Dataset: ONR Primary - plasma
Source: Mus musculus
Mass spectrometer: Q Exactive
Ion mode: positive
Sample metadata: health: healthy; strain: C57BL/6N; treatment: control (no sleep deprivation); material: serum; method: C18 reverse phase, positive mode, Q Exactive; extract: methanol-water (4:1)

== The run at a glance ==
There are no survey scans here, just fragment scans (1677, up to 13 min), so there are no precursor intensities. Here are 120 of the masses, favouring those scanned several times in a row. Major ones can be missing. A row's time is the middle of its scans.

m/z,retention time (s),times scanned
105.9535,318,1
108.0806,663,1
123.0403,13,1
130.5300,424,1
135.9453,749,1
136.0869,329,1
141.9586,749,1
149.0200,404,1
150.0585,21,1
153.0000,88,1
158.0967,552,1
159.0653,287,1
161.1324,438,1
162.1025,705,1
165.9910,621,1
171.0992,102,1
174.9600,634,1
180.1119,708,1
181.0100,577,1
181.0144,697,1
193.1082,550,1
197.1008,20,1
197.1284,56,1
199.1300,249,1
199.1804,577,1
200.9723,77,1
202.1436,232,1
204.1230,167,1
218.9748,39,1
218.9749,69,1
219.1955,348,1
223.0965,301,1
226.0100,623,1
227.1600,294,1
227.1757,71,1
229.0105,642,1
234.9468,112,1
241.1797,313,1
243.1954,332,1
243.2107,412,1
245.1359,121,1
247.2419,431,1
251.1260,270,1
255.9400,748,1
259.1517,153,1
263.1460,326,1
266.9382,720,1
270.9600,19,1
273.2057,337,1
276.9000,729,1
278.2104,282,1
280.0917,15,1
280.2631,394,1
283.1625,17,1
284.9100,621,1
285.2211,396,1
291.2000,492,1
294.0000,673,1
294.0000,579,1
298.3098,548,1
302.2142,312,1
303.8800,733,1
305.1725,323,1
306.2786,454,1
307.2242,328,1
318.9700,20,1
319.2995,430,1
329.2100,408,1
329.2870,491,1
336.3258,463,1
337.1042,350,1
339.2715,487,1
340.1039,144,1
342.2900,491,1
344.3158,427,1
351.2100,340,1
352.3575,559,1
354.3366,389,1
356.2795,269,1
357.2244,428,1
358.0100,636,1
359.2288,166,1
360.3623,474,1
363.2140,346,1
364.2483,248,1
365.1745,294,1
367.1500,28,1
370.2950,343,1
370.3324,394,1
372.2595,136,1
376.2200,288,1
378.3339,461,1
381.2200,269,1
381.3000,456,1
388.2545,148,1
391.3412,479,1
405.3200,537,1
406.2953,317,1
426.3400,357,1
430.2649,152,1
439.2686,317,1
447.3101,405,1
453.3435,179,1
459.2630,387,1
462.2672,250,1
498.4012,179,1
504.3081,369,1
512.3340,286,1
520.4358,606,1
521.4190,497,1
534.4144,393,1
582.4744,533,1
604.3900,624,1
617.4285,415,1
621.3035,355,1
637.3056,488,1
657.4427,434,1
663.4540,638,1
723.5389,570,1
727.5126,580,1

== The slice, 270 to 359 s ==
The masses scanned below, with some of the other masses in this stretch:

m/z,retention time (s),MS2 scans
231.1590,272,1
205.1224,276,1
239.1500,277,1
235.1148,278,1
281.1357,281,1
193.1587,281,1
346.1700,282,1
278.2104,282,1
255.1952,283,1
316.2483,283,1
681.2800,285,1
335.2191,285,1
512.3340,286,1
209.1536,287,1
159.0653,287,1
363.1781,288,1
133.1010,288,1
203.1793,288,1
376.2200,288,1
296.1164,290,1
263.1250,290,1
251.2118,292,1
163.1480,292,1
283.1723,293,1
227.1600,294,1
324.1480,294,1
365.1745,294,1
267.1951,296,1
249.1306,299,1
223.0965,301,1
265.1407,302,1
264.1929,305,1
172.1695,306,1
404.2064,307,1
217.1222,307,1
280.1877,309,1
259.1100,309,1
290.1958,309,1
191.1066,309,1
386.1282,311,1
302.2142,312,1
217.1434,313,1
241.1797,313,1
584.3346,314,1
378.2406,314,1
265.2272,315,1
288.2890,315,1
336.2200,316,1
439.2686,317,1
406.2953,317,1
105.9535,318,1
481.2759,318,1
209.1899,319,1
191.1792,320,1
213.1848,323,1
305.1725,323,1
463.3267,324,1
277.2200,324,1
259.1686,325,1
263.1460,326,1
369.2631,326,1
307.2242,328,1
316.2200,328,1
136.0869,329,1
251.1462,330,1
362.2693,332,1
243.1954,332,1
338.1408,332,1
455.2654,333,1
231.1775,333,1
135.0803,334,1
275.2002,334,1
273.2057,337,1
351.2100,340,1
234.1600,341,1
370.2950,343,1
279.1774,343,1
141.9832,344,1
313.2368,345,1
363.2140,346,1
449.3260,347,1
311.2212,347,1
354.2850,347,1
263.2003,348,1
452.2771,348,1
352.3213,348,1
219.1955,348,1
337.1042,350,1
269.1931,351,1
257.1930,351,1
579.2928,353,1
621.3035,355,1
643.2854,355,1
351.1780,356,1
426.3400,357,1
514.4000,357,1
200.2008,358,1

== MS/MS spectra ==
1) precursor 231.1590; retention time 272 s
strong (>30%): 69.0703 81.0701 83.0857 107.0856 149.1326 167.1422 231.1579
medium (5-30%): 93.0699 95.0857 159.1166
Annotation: [M+H]+ of C12H22O4; probably Dodecanedioic acid, O=C(O)CCCCCCCCCCC(=O)O or a near isomer. Likely class: Fatty Acyls.
Peak formulas, by exact mass: 231.1579 = C12H23O4+ precursor | 167.1422 = C11H19O+ (CH2O2 + H2O lost) | 159.1166 = C12H15+ | 149.1326 = C11H17+ | 107.0856 = C8H11+ | 95.0857 = C7H11+ (C5H12O4 lost) | 93.0699 = C7H9+ | 83.0857 = C6H11+ (C6H12O4 lost) | 81.0701 = C6H9+ (C6H14O4 lost) | 69.0703 = C5H9+ (C7H14O4 lost)

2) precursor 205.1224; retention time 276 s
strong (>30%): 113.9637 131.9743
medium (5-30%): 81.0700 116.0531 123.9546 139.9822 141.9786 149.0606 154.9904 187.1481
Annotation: Ion formula C13H17O2+; adduct and structure open. Possibly formed in the source. Some main peaks are unassigned, so the spectrum may be mixed.

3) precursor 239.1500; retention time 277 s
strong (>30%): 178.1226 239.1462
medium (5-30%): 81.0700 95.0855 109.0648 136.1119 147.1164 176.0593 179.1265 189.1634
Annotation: Low-mass fragments fit 147.1164 C11H15+, 136.1119 C9H14N+, 95.0855 C7H11+, 81.0700 C6H9+. Tentative formulas, best first: C11H19N4O2+ 0.15.

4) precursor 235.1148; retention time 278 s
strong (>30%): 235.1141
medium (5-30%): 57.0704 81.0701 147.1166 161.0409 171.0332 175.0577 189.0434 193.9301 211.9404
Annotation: Ion formula probably C14H19OS+. This scan alone may not settle the call.

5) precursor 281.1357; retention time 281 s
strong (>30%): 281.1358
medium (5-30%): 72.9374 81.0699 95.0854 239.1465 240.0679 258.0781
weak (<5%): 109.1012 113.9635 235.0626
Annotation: Ion formula probably C13H22NaO5+.

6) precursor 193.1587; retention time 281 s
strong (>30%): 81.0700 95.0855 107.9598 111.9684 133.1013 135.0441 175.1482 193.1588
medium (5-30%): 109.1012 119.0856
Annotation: Likely formula C13H20O ([M+H]+, ion C13H21O+).
Peak formulas, by exact mass: 193.1588 = C13H21O+ precursor | 175.1482 = C13H19+ (H2O lost) | 133.1013 = C10H13+ (C3H8O lost) | 119.0856 = C9H11+ (C4H10O lost) | 109.1012 = C8H13+ (C5H8O lost) | 95.0855 = C7H11+ (C6H10O lost) | 81.0700 = C6H9+ (C7H12O lost)

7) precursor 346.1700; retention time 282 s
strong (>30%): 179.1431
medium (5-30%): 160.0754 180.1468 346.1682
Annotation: Likely formula C16H27NO5S ([M+H]+, ion C16H28NO5S+).
Chance of each structure for C16H27NO5S [M+H]+: CCCCCc1oc(CCC(=O)NCCS(=O)(=O)O)c(C)c1C (in silico) 0.21 | other 0.79
Peak formulas, by exact mass: 346.1682 = C16H28NO5S+ precursor | 179.1431 = C12H19O+ (C4H9NO4S lost) | 160.0754 = C10H10NO+

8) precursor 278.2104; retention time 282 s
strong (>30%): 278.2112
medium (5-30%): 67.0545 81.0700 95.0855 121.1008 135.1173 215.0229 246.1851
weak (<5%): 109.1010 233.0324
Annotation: Ion formula probably C17H28NO2+.
Peak formulas, by exact mass: 278.2112 = C17H28NO2+ precursor | 246.1851 = C16H24NO+ (CH4O lost) | 135.1173 = C10H15+ (C7H13NO2 lost) | 121.1008 = C9H13+ (C8H15NO2 lost) | 109.1010 = C8H13+ (C9H15NO2 lost) | 95.0855 = C7H11+ (C10H17NO2 lost) | 81.0700 = C6H9+ (C11H19NO2 lost) | 67.0545 = C5H7+

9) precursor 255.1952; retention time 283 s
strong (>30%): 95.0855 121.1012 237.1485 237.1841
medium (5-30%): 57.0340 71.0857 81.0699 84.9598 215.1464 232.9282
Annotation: Ion formula C15H27O3+; adduct and structure open.
Peak formulas, by exact mass: 237.1841 = C15H25O2+ (H2O lost) | 121.1012 = C9H13+ (C6H14O3 lost) | 95.0855 = C7H11+ (C8H16O3 lost) | 81.0699 = C6H9+ (C9H18O3 lost) | 71.0857 = C5H11+ (C10H16O3 lost) | 57.0340 = C3H5O+ (C12H22O2 lost)

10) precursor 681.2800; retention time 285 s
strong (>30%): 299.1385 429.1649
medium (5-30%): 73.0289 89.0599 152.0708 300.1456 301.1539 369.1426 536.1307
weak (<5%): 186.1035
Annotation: Low-mass fragments fit 152.0708 C8H10NO2+, 89.0599 C4H9O2+, 73.0289 C3H5O2+.

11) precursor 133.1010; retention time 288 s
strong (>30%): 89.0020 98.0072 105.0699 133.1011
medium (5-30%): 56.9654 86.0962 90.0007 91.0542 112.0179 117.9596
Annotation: Mass differences fit C2H4 to 105.0699, C3H6 to 91.0542. Low-mass fragments fit 105.0699 C8H9+, 91.0542 C7H7+.

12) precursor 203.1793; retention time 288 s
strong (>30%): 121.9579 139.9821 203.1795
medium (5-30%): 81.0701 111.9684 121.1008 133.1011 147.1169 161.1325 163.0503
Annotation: Ion formula C15H23+; adduct and structure open. Some main peaks are unassigned, so the spectrum may be mixed.

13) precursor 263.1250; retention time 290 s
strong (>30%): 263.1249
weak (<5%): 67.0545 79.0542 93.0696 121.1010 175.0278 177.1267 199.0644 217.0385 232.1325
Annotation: Ion formula C13H20NaO4+; adduct and structure open. Another ion of the same compound would help confirm this.

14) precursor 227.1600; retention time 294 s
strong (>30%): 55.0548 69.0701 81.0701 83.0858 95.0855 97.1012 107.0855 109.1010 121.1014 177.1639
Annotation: Low-mass fragments fit 55.0548 C4H7+.

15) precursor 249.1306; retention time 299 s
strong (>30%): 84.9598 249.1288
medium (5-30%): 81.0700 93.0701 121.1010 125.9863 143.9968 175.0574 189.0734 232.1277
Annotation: Low-mass fragments fit 121.1010 C9H13+, 93.0701 C7H9+, 81.0700 C6H9+.

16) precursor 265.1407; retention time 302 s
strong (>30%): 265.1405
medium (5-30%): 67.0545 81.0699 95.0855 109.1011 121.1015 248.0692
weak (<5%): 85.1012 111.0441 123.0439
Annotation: Low-mass fragments fit 121.1015 C9H13+, 111.0441 C6H7O2+, 109.1011 C8H13+, 95.0855 C7H11+, 85.1012 C6H13+, 81.0699 C6H9+, 67.0545 C5H7+.

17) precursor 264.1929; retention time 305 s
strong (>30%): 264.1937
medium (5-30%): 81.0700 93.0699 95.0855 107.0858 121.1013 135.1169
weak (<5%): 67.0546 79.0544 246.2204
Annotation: Ion formula probably C14H27NNaO2+. Another ion of the same compound would help confirm this.
Peak formulas, by exact mass: 264.1937 = C14H27NNaO2+ precursor | 135.1169 = C10H15+ | 121.1013 = C9H13+ | 107.0858 = C8H11+ | 95.0855 = C7H11+ (C7H16NNaO2 lost) | 93.0699 = C7H9+ | 81.0700 = C6H9+ (C8H18NNaO2 lost) | 79.0544 = C6H7+ | 67.0546 = C5H7+ (C9H20NNaO2 lost)

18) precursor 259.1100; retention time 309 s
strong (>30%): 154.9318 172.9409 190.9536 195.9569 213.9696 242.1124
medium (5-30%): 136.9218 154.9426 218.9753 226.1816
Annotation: No confident match or formula.

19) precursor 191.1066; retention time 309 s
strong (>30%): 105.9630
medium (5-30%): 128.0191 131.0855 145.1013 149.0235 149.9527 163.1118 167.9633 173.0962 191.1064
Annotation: Ion formula C12H15O2+; adduct and structure open. This scan alone may not settle the call. Some main peaks are unassigned, so the spectrum may be mixed.

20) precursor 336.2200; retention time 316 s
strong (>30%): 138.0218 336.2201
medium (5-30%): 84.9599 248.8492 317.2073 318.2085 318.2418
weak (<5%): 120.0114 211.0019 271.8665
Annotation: Tentative formulas, best first: C16H34NO4S+ 0.48.

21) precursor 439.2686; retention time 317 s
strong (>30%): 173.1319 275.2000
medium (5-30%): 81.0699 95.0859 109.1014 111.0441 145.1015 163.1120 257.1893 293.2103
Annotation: Ion formula probably C24H39O7+.
Peak formulas, by exact mass: 293.2103 = C18H29O3+ (C6H10O4 lost) | 275.2000 = C18H27O2+ (C6H12O5 lost) | 257.1893 = C18H25O+ (C6H14O6 lost) | 173.1319 = C13H17+ | 163.1120 = C11H15O+ | 145.1015 = C11H13+ | 111.0441 = C6H7O2+ | 109.1014 = C8H13+ | 95.0859 = C7H11+ | 81.0699 = C6H9+

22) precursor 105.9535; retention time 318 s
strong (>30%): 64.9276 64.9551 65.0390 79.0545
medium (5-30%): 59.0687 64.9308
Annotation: Unassigned.

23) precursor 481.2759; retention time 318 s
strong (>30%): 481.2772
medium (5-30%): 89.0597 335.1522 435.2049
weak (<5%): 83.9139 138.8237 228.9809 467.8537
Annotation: Ion formula probably C24H42NaO8+. Another ion of the same compound would help confirm this.

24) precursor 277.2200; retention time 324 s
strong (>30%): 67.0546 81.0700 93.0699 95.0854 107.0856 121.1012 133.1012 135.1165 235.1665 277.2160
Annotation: Low-mass fragments fit 67.0546 C5H7+.

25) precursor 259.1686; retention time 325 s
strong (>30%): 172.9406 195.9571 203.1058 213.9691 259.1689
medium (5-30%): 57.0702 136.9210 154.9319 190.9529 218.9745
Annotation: Mass differences fit C4H8 to 203.1058. Low-mass fragments fit 57.0702 C4H9+.

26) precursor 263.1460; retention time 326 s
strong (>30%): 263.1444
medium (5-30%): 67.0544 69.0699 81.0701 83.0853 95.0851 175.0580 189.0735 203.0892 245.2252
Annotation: Tentative formulas, best first: C16H23OS+ 0.79. If C16H23OS+: fragment formulas: 203.0892 C13H15S+, 189.0735 C12H13S+, 175.0580 C11H11S+, 95.0851 C7H11+, 83.0853 C6H11+, 81.0701 C6H9+, 69.0699 C5H9+, 67.0544 C5H7+.

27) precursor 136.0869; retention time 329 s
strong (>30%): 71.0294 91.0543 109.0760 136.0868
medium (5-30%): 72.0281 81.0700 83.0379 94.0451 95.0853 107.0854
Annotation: Ion formula C7H10N3+; adduct and structure open.

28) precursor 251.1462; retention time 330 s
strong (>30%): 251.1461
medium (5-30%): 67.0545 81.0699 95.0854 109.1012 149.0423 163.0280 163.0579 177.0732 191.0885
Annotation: Ion formula probably C15H23OS+.
Peak formulas, by exact mass: 251.1461 = C15H23OS+ precursor | 191.0885 = C12H15S+ (C3H8O lost) | 177.0732 = C11H13S+ (C4H10O lost) | 163.0579 = C10H11S+ (C5H12O lost) | 149.0423 = C9H9S+ (C6H14O lost) | 109.1012 = C8H13+ (C7H10OS lost) | 95.0854 = C7H11+ (C8H12OS lost) | 81.0699 = C6H9+ (C9H14OS lost) | 67.0545 = C5H7+ (C10H16OS lost)

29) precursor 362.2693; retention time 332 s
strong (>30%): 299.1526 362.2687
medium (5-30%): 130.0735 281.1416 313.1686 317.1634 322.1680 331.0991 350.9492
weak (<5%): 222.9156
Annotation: Ion formula probably C22H36NO3+. This scan alone may not settle the call. Some main peaks are unassigned, so the spectrum may be mixed.

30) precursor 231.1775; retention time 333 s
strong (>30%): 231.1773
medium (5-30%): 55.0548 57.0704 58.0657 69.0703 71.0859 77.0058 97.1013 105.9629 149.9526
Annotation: Likely formula C13H26OS ([M+H]+, ion C13H27OS+). This scan alone may not settle the call.
Peak formulas, by exact mass: 231.1773 = C13H27OS+ precursor | 97.1013 = C7H13+ (C6H14OS lost) | 77.0058 = C2H5OS+ (C11H22 lost) | 71.0859 = C5H11+ (C8H16OS lost) | 69.0703 = C5H9+ (C8H18OS lost) | 57.0704 = C4H9+ (C9H18OS lost) | 55.0548 = C4H7+ (C9H20OS lost)

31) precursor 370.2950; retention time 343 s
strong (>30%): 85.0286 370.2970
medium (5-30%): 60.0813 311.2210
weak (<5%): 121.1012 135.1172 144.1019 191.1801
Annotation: Likely formula C21H40NO4 ([M]+, ion C21H40NO4+). Likely class: Fatty Acyls.
Peak formulas, by exact mass: 370.2970 = C21H40NO4+ precursor | 311.2210 = C18H31O4+ (C3H9N lost) | 85.0286 = C4H5O2+ | 60.0813 = C3H10N+

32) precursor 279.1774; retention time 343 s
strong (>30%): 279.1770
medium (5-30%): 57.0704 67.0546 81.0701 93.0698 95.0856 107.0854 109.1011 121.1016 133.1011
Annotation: Low-mass fragments fit 133.1011 C10H13+, 121.1016 C9H13+, 109.1011 C8H13+, 107.0854 C8H11+, 95.0856 C7H11+, 93.0698 C7H9+, 81.0701 C6H9+, 67.0546 C5H7+, 57.0704 C4H9+.

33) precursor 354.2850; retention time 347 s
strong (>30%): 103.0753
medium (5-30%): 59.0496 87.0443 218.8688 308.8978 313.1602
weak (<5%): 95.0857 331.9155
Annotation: Likely formula C17H36O6 ([M+NH4]+, ion C17H40NO6+). Likely class: Organooxygen compounds. This scan alone may not settle the call.
Chance of each structure for C17H36O6 [M+NH4]+: CCCCOCCOCCOCOCCOCCOCCCC 0.38 | other 0.62
Peak formulas, by exact mass: 103.0753 = C5H11O2+ | 87.0443 = C4H7O2+ | 59.0496 = C3H7O+

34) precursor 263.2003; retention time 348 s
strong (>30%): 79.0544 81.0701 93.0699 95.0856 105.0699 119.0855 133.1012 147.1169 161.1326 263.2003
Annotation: A weak lead: FA 17:3;O, C17H28O3, [M+H-H2O]+.
Peak formulas, by exact mass: 263.2003 = C17H27O2+ precursor | 161.1326 = C12H17+ (C5H10O2 lost) | 147.1169 = C11H15+ (C6H12O2 lost) | 133.1012 = C10H13+ (C7H14O2 lost) | 119.0855 = C9H11+ (C8H16O2 lost) | 105.0699 = C8H9+ (C9H18O2 lost) | 95.0856 = C7H11+ (C10H16O2 lost) | 93.0699 = C7H9+ (C10H18O2 lost) | 81.0701 = C6H9+ (C11H18O2 lost) | 79.0544 = C6H7+ (C11H20O2 lost)

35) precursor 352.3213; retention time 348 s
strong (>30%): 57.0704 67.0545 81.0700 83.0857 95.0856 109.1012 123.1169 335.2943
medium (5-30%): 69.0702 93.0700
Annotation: Likely formula C22H38O2 ([M+NH4]+, ion C22H42NO2+). Likely class: Fatty Acyls.
Peak formulas, by exact mass: 335.2943 = C22H39O2+ (NH3 lost) | 123.1169 = C9H15+ | 109.1012 = C8H13+ | 95.0856 = C7H11+ | 93.0700 = C7H9+ | 83.0857 = C6H11+ | 81.0700 = C6H9+ | 69.0702 = C5H9+ | 67.0545 = C5H7+ | 57.0704 = C4H9+

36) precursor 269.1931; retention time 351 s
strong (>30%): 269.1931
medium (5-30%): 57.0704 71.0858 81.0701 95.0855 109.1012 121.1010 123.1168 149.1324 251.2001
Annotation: Low-mass fragments fit 149.1324 C11H17+, 123.1168 C9H15+, 121.1010 C9H13+, 109.1012 C8H13+, 95.0855 C7H11+, 81.0701 C6H9+, 71.0858 C5H11+, 57.0704 C4H9+. Tentative formulas, best first: C16H29OS+ 0.46.

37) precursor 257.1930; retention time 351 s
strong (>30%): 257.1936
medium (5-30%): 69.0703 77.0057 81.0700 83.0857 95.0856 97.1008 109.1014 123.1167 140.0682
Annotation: Low-mass fragments fit 123.1167 C9H15+, 109.1014 C8H13+, 97.1008 C7H13+, 95.0856 C7H11+, 83.0857 C6H11+, 81.0700 C6H9+, 69.0703 C5H9+.

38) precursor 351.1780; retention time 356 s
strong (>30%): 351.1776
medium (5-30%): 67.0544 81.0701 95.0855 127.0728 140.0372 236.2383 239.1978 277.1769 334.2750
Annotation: Mass differences fit C2H2O3 to 277.1769. Low-mass fragments fit 95.0855 C7H11+, 81.0701 C6H9+, 67.0544 C5H7+.

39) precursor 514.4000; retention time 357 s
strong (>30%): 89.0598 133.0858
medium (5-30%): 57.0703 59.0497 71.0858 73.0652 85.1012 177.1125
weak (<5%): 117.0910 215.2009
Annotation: Low-mass fragments fit 133.0858 C6H13O3+, 89.0598 C4H9O2+, 85.1012 C6H13+, 73.0652 C4H9O+, 71.0858 C5H11+, 59.0497 C3H7O+, 57.0703 C4H9+.

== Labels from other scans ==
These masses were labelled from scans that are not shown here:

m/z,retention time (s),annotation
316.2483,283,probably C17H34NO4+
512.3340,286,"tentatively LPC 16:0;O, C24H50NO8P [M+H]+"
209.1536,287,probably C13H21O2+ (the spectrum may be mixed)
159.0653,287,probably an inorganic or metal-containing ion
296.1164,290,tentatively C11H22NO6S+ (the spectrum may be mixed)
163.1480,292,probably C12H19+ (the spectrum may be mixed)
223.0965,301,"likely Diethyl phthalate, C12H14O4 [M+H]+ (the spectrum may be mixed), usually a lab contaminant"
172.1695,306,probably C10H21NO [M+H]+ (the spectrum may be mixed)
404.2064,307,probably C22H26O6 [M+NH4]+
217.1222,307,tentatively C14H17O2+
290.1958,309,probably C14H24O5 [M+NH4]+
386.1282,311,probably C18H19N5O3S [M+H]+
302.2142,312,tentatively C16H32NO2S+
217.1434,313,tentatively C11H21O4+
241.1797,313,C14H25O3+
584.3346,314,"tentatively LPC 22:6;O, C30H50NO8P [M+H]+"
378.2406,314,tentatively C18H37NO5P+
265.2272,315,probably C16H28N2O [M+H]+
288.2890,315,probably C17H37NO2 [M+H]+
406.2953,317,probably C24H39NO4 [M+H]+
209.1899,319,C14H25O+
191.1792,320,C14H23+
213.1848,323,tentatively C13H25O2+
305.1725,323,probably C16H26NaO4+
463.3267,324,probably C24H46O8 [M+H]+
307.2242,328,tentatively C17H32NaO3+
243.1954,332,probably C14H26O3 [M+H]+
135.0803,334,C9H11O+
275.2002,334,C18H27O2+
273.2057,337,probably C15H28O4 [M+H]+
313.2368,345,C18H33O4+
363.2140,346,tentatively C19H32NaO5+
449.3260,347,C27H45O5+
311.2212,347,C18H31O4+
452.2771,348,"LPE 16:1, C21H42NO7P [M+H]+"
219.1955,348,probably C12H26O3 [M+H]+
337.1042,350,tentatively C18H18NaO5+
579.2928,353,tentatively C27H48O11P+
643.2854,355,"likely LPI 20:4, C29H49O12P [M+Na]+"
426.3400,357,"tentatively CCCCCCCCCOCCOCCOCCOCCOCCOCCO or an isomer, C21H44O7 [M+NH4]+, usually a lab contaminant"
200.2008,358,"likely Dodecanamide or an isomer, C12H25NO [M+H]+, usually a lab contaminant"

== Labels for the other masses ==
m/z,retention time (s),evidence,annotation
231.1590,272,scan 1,"likely Dodecanedioic acid or an isomer, C12H22O4 [M+H]+"
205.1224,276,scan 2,probably C13H17O2+ (the spectrum may be mixed)
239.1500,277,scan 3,unknown
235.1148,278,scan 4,tentatively C14H19OS+
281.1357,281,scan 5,tentatively C13H22NaO5+
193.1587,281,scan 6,probably C13H20O [M+H]+
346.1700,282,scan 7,probably C16H27NO5S [M+H]+
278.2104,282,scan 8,tentatively C17H28NO2+
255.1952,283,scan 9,C15H27O3+
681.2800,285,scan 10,unknown
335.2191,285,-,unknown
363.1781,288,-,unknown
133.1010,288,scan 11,unknown
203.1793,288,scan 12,probably C15H23+ (the spectrum may be mixed)
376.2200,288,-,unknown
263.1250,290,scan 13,probably C13H20NaO4+
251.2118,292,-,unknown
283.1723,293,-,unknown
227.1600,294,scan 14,unknown
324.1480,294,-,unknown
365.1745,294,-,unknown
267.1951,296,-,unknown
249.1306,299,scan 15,unknown
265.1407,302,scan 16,unknown
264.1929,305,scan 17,tentatively C14H27NNaO2+
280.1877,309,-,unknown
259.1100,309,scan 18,unknown
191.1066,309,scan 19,probably C12H15O2+ (the spectrum may be mixed)
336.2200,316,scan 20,unknown
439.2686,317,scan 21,tentatively C24H39O7+
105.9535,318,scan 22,unknown
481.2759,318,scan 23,tentatively C24H42NaO8+
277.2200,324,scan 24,unknown
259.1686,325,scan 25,unknown
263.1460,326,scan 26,unknown
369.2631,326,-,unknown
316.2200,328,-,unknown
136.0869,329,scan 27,probably C7H10N3+
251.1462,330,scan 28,tentatively C15H23OS+
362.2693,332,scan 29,tentatively C22H36NO3+ (the spectrum may be mixed)
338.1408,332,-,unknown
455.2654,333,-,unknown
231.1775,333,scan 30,probably C13H26OS [M+H]+
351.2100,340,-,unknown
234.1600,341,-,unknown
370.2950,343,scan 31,probably C21H40NO4 [M]+
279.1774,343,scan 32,unknown
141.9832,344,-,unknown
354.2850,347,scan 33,probably C17H36O6 [M+NH4]+
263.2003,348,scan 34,"tentatively FA 17:3;O, C17H28O3 [M+H-H2O]+"
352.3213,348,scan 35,probably C22H38O2 [M+NH4]+
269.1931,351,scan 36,unknown
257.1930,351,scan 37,unknown
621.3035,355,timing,probably [M+H]+ of the molecule that gives 643.2854 (likely LPI 20:4)
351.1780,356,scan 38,unknown
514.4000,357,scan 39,unknown

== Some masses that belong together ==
- At 355 s, 2 masses probably come from one molecule, likely LPI 20:4 (C29H49O12P): 643.2854 [M+Na]+ and 621.3035 [M+H]+.